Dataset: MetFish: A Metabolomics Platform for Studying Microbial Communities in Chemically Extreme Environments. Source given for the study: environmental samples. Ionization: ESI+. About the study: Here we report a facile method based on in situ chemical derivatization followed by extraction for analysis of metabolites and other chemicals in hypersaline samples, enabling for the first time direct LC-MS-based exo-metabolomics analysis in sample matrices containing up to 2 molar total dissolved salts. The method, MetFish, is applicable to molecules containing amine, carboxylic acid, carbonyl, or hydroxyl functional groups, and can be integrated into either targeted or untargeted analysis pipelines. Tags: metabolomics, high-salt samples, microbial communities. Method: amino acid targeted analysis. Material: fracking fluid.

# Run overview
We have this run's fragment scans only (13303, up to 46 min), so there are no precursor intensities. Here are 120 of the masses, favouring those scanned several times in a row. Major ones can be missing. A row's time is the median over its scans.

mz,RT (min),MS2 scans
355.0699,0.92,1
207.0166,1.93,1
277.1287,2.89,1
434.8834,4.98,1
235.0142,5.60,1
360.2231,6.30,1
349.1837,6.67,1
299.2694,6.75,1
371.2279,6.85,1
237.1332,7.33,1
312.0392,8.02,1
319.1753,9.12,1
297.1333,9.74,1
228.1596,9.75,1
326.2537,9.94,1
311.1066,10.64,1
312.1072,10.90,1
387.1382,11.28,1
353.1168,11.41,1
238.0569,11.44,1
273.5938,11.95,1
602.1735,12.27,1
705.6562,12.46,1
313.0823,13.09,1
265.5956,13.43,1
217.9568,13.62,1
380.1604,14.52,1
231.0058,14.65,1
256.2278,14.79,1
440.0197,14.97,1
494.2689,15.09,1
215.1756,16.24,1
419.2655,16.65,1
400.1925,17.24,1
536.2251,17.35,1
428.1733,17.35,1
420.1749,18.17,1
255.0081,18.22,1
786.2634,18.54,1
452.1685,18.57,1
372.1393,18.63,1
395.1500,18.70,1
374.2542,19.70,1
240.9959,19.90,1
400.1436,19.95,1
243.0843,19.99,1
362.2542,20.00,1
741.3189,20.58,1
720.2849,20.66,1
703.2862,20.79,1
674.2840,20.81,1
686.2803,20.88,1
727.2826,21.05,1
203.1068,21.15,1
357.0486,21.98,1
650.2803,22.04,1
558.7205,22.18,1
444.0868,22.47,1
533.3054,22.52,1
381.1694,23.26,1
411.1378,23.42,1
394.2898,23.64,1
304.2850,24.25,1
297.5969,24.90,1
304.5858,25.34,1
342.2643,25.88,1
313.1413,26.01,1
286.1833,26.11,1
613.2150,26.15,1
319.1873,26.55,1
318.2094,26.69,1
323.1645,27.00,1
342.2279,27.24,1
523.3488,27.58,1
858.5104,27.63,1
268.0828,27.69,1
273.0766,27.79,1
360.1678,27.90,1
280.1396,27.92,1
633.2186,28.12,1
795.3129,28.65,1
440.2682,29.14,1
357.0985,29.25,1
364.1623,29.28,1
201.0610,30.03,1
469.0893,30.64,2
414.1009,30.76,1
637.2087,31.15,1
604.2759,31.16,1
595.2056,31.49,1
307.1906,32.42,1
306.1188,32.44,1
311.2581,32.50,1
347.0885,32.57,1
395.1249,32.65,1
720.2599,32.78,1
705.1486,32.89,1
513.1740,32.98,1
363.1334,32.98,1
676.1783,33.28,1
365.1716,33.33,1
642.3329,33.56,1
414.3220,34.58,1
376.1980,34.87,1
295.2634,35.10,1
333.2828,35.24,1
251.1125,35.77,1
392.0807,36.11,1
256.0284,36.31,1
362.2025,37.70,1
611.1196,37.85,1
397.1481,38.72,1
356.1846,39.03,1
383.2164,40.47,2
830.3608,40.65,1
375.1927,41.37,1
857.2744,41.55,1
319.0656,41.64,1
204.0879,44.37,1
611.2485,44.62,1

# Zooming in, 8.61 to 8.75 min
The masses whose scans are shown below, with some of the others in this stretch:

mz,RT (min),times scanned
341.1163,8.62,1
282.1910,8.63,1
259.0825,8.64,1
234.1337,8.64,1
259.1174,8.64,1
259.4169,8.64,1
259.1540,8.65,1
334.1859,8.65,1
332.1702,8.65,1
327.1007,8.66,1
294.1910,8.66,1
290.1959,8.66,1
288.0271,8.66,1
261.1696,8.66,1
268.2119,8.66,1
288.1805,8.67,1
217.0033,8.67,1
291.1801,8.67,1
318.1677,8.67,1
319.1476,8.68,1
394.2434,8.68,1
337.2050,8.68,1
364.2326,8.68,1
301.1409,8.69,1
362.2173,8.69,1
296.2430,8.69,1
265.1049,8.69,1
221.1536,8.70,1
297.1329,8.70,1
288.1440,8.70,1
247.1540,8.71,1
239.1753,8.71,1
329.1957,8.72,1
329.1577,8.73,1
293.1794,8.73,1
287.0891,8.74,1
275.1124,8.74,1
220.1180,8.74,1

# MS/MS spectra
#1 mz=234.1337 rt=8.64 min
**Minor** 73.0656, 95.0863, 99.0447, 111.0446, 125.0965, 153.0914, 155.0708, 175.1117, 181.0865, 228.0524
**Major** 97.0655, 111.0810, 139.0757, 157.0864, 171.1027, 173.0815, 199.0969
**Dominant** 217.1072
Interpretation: C10H20NO5+; most likely C10H16O5 as [M+NH4]+. No structure assigned.
Assigned peaks:
73.0656 = C4H9O+
95.0863 = C7H11+
97.0655 = C6H9O+
99.0447 = C5H7O2+
111.0446 = C6H7O2+
111.0810 = C7H11O+
125.0965 = C8H13O+
139.0757 = C8H11O2+
153.0914 = C9H13O2+
155.0708 = C8H11O3+
157.0864 = C8H13O3+ (C2H7NO2 lost)
173.0815 = C8H13O4+ (C2H7NO lost)
181.0865 = C10H13O3+ (2 H2O + NH3 lost)
199.0969 = C10H15O4+ (H2O + NH3 lost)

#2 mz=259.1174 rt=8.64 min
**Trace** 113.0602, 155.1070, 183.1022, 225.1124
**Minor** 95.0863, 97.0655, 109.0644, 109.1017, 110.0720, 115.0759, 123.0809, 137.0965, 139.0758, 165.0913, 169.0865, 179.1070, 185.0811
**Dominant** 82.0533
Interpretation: Neutral losses: C6H10O5 to 97.0655. By mass alone: 123.0809 C8H11O+, 115.0759 C6H11O2+, 113.0602 C6H9O2+, 110.0720 C5H8N3+, 109.1017 C8H13+, 97.0655 C6H9O+, 95.0863 C7H11+.

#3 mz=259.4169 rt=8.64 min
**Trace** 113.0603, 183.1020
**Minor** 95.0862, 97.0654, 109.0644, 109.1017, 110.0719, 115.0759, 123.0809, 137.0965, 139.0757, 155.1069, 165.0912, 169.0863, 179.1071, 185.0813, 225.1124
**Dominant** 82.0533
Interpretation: Unassigned.

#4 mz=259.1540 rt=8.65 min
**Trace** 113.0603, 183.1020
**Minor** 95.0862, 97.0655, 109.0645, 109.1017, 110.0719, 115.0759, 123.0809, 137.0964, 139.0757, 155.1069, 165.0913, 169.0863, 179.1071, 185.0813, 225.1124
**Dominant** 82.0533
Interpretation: By mass alone: 123.0809 C8H11O+, 115.0759 C6H11O2+, 113.0603 C6H9O2+, 110.0719 C5H8N3+, 109.1017 C8H13+, 97.0655 C6H9O+, 95.0862 C7H11+.

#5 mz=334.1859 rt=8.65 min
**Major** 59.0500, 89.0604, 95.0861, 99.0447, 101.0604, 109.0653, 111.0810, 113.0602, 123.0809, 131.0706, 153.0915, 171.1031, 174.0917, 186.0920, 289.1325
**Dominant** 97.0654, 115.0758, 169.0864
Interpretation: Tentative composition C15H28NO7+.
Assigned peaks:
59.0500 = C3H7O+
89.0604 = C4H9O2+
95.0861 = C7H11+
97.0654 = C6H9O+
99.0447 = C5H7O2+
101.0604 = C5H9O2+
109.0653 = C7H9O+
111.0810 = C7H11O+
113.0602 = C6H9O2+
115.0758 = C6H11O2+
123.0809 = C8H11O+
131.0706 = C6H11O3+
153.0915 = C9H13O2+
169.0864 = C9H13O3+
186.0920 = C12H12NO+

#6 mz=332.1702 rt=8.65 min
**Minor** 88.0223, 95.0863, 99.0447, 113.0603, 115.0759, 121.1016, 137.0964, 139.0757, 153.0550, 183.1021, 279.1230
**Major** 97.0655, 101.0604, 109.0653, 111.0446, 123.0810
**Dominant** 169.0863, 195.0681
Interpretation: Tentative composition C15H26NO7+.
Assigned peaks:
95.0863 = C7H11+
97.0655 = C6H9O+
99.0447 = C5H7O2+
101.0604 = C5H9O2+
109.0653 = C7H9O+
111.0446 = C6H7O2+
113.0603 = C6H9O2+
115.0759 = C6H11O2+
121.1016 = C9H13+
123.0810 = C8H11O+
137.0964 = C9H13O+
139.0757 = C8H11O2+
153.0550 = C8H9O3+
169.0863 = C9H13O3+
183.1021 = C10H15O3+
279.1230 = C15H19O5+ (2 H2O + NH3 lost)

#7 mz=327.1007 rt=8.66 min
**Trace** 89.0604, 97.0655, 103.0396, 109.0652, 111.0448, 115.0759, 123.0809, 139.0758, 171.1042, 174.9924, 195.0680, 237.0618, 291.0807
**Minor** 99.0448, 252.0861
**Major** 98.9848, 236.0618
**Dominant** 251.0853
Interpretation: By mass alone: 123.0809 C8H11O+, 115.0759 C6H11O2+, 111.0448 C6H7O2+, 109.0652 C7H9O+, 99.0448 C5H7O2+, 97.0655 C6H9O+, 89.0604 C4H9O2+.

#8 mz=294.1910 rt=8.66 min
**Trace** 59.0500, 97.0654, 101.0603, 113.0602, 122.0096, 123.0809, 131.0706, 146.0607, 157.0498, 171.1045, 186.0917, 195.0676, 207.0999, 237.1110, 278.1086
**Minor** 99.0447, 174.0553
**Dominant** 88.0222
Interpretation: By mass alone: 101.0603 C5H9O2+.

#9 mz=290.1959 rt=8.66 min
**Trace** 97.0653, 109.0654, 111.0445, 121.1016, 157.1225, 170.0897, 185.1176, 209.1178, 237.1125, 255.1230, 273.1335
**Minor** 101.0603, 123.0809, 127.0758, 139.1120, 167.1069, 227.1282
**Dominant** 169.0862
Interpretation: Tentative composition C14H28NO5+. Much of the strong signal is not assigned to this ion.

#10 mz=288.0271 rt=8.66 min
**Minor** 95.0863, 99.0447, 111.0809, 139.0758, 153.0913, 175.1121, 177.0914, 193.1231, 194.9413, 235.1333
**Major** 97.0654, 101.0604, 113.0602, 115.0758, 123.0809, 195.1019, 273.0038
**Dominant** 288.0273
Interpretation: By mass alone: 123.0809 C8H11O+, 113.0602 C6H9O2+, 101.0604 C5H9O2+, 99.0447 C5H7O2+, 97.0654 C6H9O+. Ranked ion formulas (unconfirmed): C11H11ClNO6+ 0.17.

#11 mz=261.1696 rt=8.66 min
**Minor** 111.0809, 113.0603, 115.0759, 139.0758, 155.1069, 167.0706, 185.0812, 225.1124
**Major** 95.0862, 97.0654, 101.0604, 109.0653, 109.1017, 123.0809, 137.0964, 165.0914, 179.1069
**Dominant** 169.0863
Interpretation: By mass alone: 115.0759 C6H11O2+, 113.0603 C6H9O2+, 111.0809 C7H11O+, 109.1017 C8H13+, 101.0604 C5H9O2+, 97.0654 C6H9O+, 95.0862 C7H11+. Ranked ion formulas (unconfirmed): C13H25O5+ 0.46.

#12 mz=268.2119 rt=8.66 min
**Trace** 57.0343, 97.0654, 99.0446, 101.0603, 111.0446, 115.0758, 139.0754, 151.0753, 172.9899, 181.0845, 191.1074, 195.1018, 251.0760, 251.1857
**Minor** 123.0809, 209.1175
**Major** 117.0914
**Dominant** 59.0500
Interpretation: Tentative composition C12H30NO5+.
Structure candidates for C12H26O5 [M+NH4]+, most likely first:
Tetrapropylene glycol, CC(O)COC(C)COC(C)COC(C)CO: 0.38
other: 0.62
Assigned peaks:
57.0343 = C3H5O+
59.0500 = C3H7O+
97.0654 = C6H9O+
99.0446 = C5H7O2+
101.0603 = C5H9O2+
111.0446 = C6H7O2+
115.0758 = C6H11O2+
117.0914 = C6H13O2+
123.0809 = C8H11O+
139.0754 = C8H11O2+
251.1857 = C12H27O5+ (NH3 lost)

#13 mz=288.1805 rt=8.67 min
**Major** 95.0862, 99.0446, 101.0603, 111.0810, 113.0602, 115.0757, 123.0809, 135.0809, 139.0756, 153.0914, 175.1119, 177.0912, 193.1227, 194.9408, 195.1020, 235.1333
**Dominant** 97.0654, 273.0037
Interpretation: C14H26NO5+; most likely C14H22O5 as [M+NH4]+. No structure assigned.
Assigned peaks:
95.0862 = C7H11+
97.0654 = C6H9O+
99.0446 = C5H7O2+
101.0603 = C5H9O2+
111.0810 = C7H11O+
113.0602 = C6H9O2+
115.0757 = C6H11O2+
123.0809 = C8H11O+
135.0809 = C9H11O+
139.0756 = C8H11O2+
153.0914 = C9H13O2+
175.1119 = C12H15O+
177.0912 = C11H13O2+
193.1227 = C12H17O2+
195.1020 = C11H15O3+
235.1333 = C14H19O3+ (2 H2O + NH3 lost)

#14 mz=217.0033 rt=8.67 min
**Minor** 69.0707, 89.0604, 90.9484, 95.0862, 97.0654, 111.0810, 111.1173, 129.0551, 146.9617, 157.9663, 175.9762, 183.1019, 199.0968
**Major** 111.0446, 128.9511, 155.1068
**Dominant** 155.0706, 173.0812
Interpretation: Reads as inorganic or metal-containing ion.

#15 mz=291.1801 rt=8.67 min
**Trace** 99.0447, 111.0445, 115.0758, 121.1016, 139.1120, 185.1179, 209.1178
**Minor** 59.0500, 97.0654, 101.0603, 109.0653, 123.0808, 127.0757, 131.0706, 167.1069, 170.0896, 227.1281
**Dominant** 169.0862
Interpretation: By mass alone: 127.0757 C7H11O2+, 123.0808 C8H11O+, 121.1016 C9H13+, 115.0758 C6H11O2+, 109.0653 C7H9O+, 101.0603 C5H9O2+, 99.0447 C5H7O2+, 97.0654 C6H9O+, 59.0500 C3H7O+. Ranked ion formulas (unconfirmed): C14H27O6+ 0.32.

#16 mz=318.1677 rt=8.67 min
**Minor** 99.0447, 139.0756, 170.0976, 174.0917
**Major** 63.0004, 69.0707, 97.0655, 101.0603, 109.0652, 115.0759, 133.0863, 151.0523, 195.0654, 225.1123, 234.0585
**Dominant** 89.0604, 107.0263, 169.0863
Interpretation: By mass alone: 115.0759 C6H11O2+, 109.0652 C7H9O+, 101.0603 C5H9O2+, 99.0447 C5H7O2+, 97.0655 C6H9O+, 89.0604 C4H9O2+, 69.0707 C5H9+.

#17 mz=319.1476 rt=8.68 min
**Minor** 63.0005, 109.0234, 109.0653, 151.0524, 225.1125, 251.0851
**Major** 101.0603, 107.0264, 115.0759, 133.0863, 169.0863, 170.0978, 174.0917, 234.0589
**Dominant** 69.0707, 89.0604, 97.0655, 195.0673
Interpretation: The ion is C17H23N2O2S+. A better scan would help confirm this.
Assigned peaks:
69.0707 = C5H9+
97.0655 = C6H9O+
101.0603 = C5H9O2+
109.0653 = C7H9O+
115.0759 = C6H11O2+
234.0589 = C12H12NO2S+ (C5H11N lost)
251.0851 = C12H15N2O2S+ (C5H8 lost)

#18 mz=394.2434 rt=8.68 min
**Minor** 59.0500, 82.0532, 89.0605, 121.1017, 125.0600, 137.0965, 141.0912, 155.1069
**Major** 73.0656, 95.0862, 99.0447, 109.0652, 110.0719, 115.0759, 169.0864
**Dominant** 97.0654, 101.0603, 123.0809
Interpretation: C18H36NO8+; most likely C18H32O8 as [M+NH4]+. No structure assigned.
Assigned peaks:
59.0500 = C3H7O+
73.0656 = C4H9O+
89.0605 = C4H9O2+
95.0862 = C7H11+
97.0654 = C6H9O+
99.0447 = C5H7O2+
101.0603 = C5H9O2+
109.0652 = C7H9O+
115.0759 = C6H11O2+
121.1017 = C9H13+
123.0809 = C8H11O+
125.0600 = C7H9O2+
137.0965 = C9H13O+
141.0912 = C8H13O2+
155.1069 = C9H15O2+
169.0864 = C9H13O3+

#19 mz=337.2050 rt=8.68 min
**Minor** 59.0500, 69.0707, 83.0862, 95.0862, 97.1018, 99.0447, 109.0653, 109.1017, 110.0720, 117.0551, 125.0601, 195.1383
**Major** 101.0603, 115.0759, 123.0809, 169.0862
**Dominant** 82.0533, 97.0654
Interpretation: By mass alone: 125.0601 C7H9O2+, 123.0809 C8H11O+, 117.0551 C5H9O3+, 115.0759 C6H11O2+, 110.0720 C5H8N3+, 109.1017 C8H13+, 109.0653 C7H9O+, 101.0603 C5H9O2+, 99.0447 C5H7O2+, 97.1018 C7H13+, 97.0654 C6H9O+, 95.0862 C7H11+, 83.0862 C6H11+, 69.0707 C5H9+, 59.0500 C3H7O+.

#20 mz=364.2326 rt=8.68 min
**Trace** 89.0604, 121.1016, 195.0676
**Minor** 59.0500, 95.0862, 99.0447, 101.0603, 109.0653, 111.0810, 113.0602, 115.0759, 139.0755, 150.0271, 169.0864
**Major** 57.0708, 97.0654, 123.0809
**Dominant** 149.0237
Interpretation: By mass alone: 123.0809 C8H11O+, 121.1016 C9H13+, 115.0759 C6H11O2+, 113.0602 C6H9O2+, 111.0810 C7H11O+, 109.0653 C7H9O+, 101.0603 C5H9O2+, 99.0447 C5H7O2+, 97.0654 C6H9O+, 95.0862 C7H11+, 89.0604 C4H9O2+, 59.0500 C3H7O+, 57.0708 C4H9+.

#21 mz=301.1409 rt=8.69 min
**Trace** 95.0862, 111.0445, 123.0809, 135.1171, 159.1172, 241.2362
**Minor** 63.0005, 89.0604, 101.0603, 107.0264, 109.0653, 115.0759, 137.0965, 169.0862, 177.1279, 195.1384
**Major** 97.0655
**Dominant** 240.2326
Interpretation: Tentative composition C16H22NaO4+. This ion alone may not settle the call.
Assigned peaks:
95.0862 = C7H11+
97.0655 = C6H9O+
101.0603 = C5H9O2+
109.0653 = C7H9O+
111.0445 = C6H7O2+
115.0759 = C6H11O2+
123.0809 = C8H11O+
135.1171 = C10H15+
137.0965 = C9H13O+
159.1172 = C12H15+
169.0862 = C9H13O3+
177.1279 = C12H17O+
195.1384 = C12H19O2+

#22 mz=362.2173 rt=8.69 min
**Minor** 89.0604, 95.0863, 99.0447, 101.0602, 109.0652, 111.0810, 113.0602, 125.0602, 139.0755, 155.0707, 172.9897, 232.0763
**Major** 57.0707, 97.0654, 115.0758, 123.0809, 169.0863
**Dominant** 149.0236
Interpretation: C17H32NO7+; most likely C17H28O7 as [M+NH4]+. No structure assigned.
Assigned peaks:
57.0707 = C4H9+
89.0604 = C4H9O2+
95.0863 = C7H11+
97.0654 = C6H9O+
99.0447 = C5H7O2+
101.0602 = C5H9O2+
109.0652 = C7H9O+
111.0810 = C7H11O+
113.0602 = C6H9O2+
115.0758 = C6H11O2+
123.0809 = C8H11O+
125.0602 = C7H9O2+
139.0755 = C8H11O2+
149.0236 = C8H5O3+
155.0707 = C8H11O3+
169.0863 = C9H13O3+

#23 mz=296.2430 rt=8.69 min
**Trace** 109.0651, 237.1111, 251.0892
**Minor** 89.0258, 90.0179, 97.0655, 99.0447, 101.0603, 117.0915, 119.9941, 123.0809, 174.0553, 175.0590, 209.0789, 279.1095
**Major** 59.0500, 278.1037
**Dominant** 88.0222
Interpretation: Tentative composition C14H34NO5+. The call may need more than this one scan.

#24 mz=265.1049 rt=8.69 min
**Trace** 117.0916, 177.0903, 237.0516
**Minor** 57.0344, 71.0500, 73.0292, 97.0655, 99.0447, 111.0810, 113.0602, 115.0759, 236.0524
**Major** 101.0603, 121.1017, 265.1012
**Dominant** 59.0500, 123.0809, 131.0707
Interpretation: C12H18NaO5+; most likely C12H18O5 as [M+Na]+. No structure assigned. This ion alone may not settle the call.
Assigned peaks:
57.0344 = C3H5O+
59.0500 = C3H7O+
71.0500 = C4H7O+
73.0292 = C3H5O2+
97.0655 = C6H9O+
99.0447 = C5H7O2+
101.0603 = C5H9O2+
111.0810 = C7H11O+
113.0602 = C6H9O2+
115.0759 = C6H11O2+
117.0916 = C6H13O2+
121.1017 = C9H13+
123.0809 = C8H11O+
131.0707 = C6H11O3+
177.0903 = C9H14NaO2+ (C3H4O3 lost)

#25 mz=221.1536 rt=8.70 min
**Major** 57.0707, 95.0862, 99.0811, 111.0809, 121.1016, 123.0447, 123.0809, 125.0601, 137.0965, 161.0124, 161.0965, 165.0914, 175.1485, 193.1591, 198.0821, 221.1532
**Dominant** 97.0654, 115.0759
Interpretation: The ion is C14H21O2+.
Assigned peaks:
57.0707 = C4H9+
95.0862 = C7H11+
97.0654 = C6H9O+
99.0811 = C6H11O+
111.0809 = C7H11O+
115.0759 = C6H11O2+
121.1016 = C9H13+
123.0447 = C7H7O2+ (C7H14 lost)
123.0809 = C8H11O+ (C6H10O lost)
125.0601 = C7H9O2+ (C7H12 lost)
137.0965 = C9H13O+ (C5H8O lost)
161.0965 = C11H13O+ (C3H8O lost)
165.0914 = C10H13O2+ (C4H8 lost)
175.1485 = C13H19+ (CH2O2 lost)
193.1591 = C13H21O+ (CO lost)
221.1532 = precursor

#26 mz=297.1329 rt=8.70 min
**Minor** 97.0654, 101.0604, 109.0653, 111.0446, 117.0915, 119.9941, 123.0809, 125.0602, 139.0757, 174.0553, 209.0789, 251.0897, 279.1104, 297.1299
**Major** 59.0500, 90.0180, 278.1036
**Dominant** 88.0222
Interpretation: By mass alone: 125.0602 C7H9O2+, 123.0809 C8H11O+, 117.0915 C6H13O2+, 111.0446 C6H7O2+, 109.0653 C7H9O+, 101.0604 C5H9O2+, 97.0654 C6H9O+, 59.0500 C3H7O+.

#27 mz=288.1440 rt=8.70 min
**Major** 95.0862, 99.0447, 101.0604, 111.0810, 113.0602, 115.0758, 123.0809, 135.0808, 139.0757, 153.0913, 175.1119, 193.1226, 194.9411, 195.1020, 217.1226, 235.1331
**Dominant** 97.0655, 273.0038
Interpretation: By mass alone: 123.0809 C8H11O+, 115.0758 C6H11O2+, 113.0602 C6H9O2+, 111.0810 C7H11O+, 101.0604 C5H9O2+, 99.0447 C5H7O2+, 97.0655 C6H9O+, 95.0862 C7H11+.

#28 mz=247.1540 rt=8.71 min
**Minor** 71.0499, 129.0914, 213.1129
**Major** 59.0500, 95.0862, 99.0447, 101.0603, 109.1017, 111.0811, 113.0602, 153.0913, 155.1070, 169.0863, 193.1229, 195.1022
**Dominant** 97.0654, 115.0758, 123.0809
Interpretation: C12H23O5+; most likely C12H22O5 as [M+H]+. No structure assigned.
Assigned peaks:
59.0500 = C3H7O+
71.0499 = C4H7O+
95.0862 = C7H11+
97.0654 = C6H9O+
99.0447 = C5H7O2+
101.0603 = C5H9O2+
109.1017 = C8H13+
111.0811 = C7H11O+
113.0602 = C6H9O2+
115.0758 = C6H11O2+
123.0809 = C8H11O+
129.0914 = C7H13O2+
153.0913 = C9H13O2+
155.1070 = C9H15O2+ (C3H8O3 lost)
169.0863 = C9H13O3+
193.1229 = C12H17O2+ (3 H2O lost)
195.1022 = C11H15O3+
213.1129 = C11H17O4+

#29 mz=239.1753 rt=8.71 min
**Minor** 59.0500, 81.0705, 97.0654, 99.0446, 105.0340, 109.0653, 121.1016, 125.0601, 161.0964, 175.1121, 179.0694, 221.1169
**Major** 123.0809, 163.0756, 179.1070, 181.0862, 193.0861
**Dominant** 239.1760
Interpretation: By mass alone: 125.0601 C7H9O2+, 123.0809 C8H11O+, 121.1016 C9H13+, 109.0653 C7H9O+, 99.0446 C5H7O2+, 97.0654 C6H9O+, 81.0705 C6H9+, 59.0500 C3H7O+.

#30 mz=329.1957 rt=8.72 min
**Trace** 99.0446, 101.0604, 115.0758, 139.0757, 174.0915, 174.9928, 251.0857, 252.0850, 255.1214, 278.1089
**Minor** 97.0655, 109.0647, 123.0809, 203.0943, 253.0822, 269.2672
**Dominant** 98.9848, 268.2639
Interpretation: By mass alone: 123.0809 C8H11O+, 115.0758 C6H11O2+, 101.0604 C5H9O2+, 99.0446 C5H7O2+, 97.0655 C6H9O+.

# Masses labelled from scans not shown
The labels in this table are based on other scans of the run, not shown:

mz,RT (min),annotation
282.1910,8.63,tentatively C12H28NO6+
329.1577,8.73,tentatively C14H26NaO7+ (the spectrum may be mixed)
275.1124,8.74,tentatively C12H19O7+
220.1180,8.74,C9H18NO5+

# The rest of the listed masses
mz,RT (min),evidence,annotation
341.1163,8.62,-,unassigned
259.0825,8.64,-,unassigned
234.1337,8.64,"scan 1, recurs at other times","probably C10H16O5 [M+NH4]+ (perhaps background, or a peak's tail)"
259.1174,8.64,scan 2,unassigned
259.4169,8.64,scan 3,unassigned
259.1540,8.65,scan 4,unassigned
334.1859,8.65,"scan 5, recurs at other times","tentatively C15H28NO7+ (perhaps background, or a peak's tail)"
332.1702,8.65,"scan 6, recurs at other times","tentatively C15H26NO7+ (perhaps background, or a peak's tail)"
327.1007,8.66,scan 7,unassigned
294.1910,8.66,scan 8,unassigned
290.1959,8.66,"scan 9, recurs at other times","tentatively C14H28NO5+ (the spectrum may be mixed) (perhaps background, or a peak's tail)"
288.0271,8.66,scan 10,unassigned
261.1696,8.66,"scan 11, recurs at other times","unassigned (perhaps background, or a peak's tail)"
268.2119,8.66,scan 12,tentatively C12H30NO5+
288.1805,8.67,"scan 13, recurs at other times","probably C14H22O5 [M+NH4]+ (perhaps background, or a peak's tail)"
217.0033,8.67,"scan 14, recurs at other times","probably an inorganic or metal-containing ion (perhaps background, or a peak's tail)"
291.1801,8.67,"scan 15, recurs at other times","unassigned (perhaps background, or a peak's tail)"
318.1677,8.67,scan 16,unassigned
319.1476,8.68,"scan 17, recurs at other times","probably C17H23N2O2S+ (perhaps background, or a peak's tail)"
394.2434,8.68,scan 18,probably C18H32O8 [M+NH4]+
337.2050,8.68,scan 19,unassigned
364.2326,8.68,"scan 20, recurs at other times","unassigned (perhaps background, or a peak's tail)"
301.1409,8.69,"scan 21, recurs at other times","tentatively C16H22NaO4+ (perhaps background, or a peak's tail)"
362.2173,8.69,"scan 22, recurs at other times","probably C17H28O7 [M+NH4]+ (perhaps background, or a peak's tail)"
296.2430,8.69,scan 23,tentatively C14H34NO5+
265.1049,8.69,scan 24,probably C12H18O5 [M+Na]+
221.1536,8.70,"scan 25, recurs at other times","C14H21O2+ (perhaps background, or a peak's tail)"
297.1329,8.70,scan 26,unassigned
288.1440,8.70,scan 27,unassigned
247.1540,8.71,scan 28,probably C12H22O5 [M+H]+
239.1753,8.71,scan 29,unassigned
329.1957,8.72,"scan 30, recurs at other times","unassigned (perhaps background, or a peak's tail)"
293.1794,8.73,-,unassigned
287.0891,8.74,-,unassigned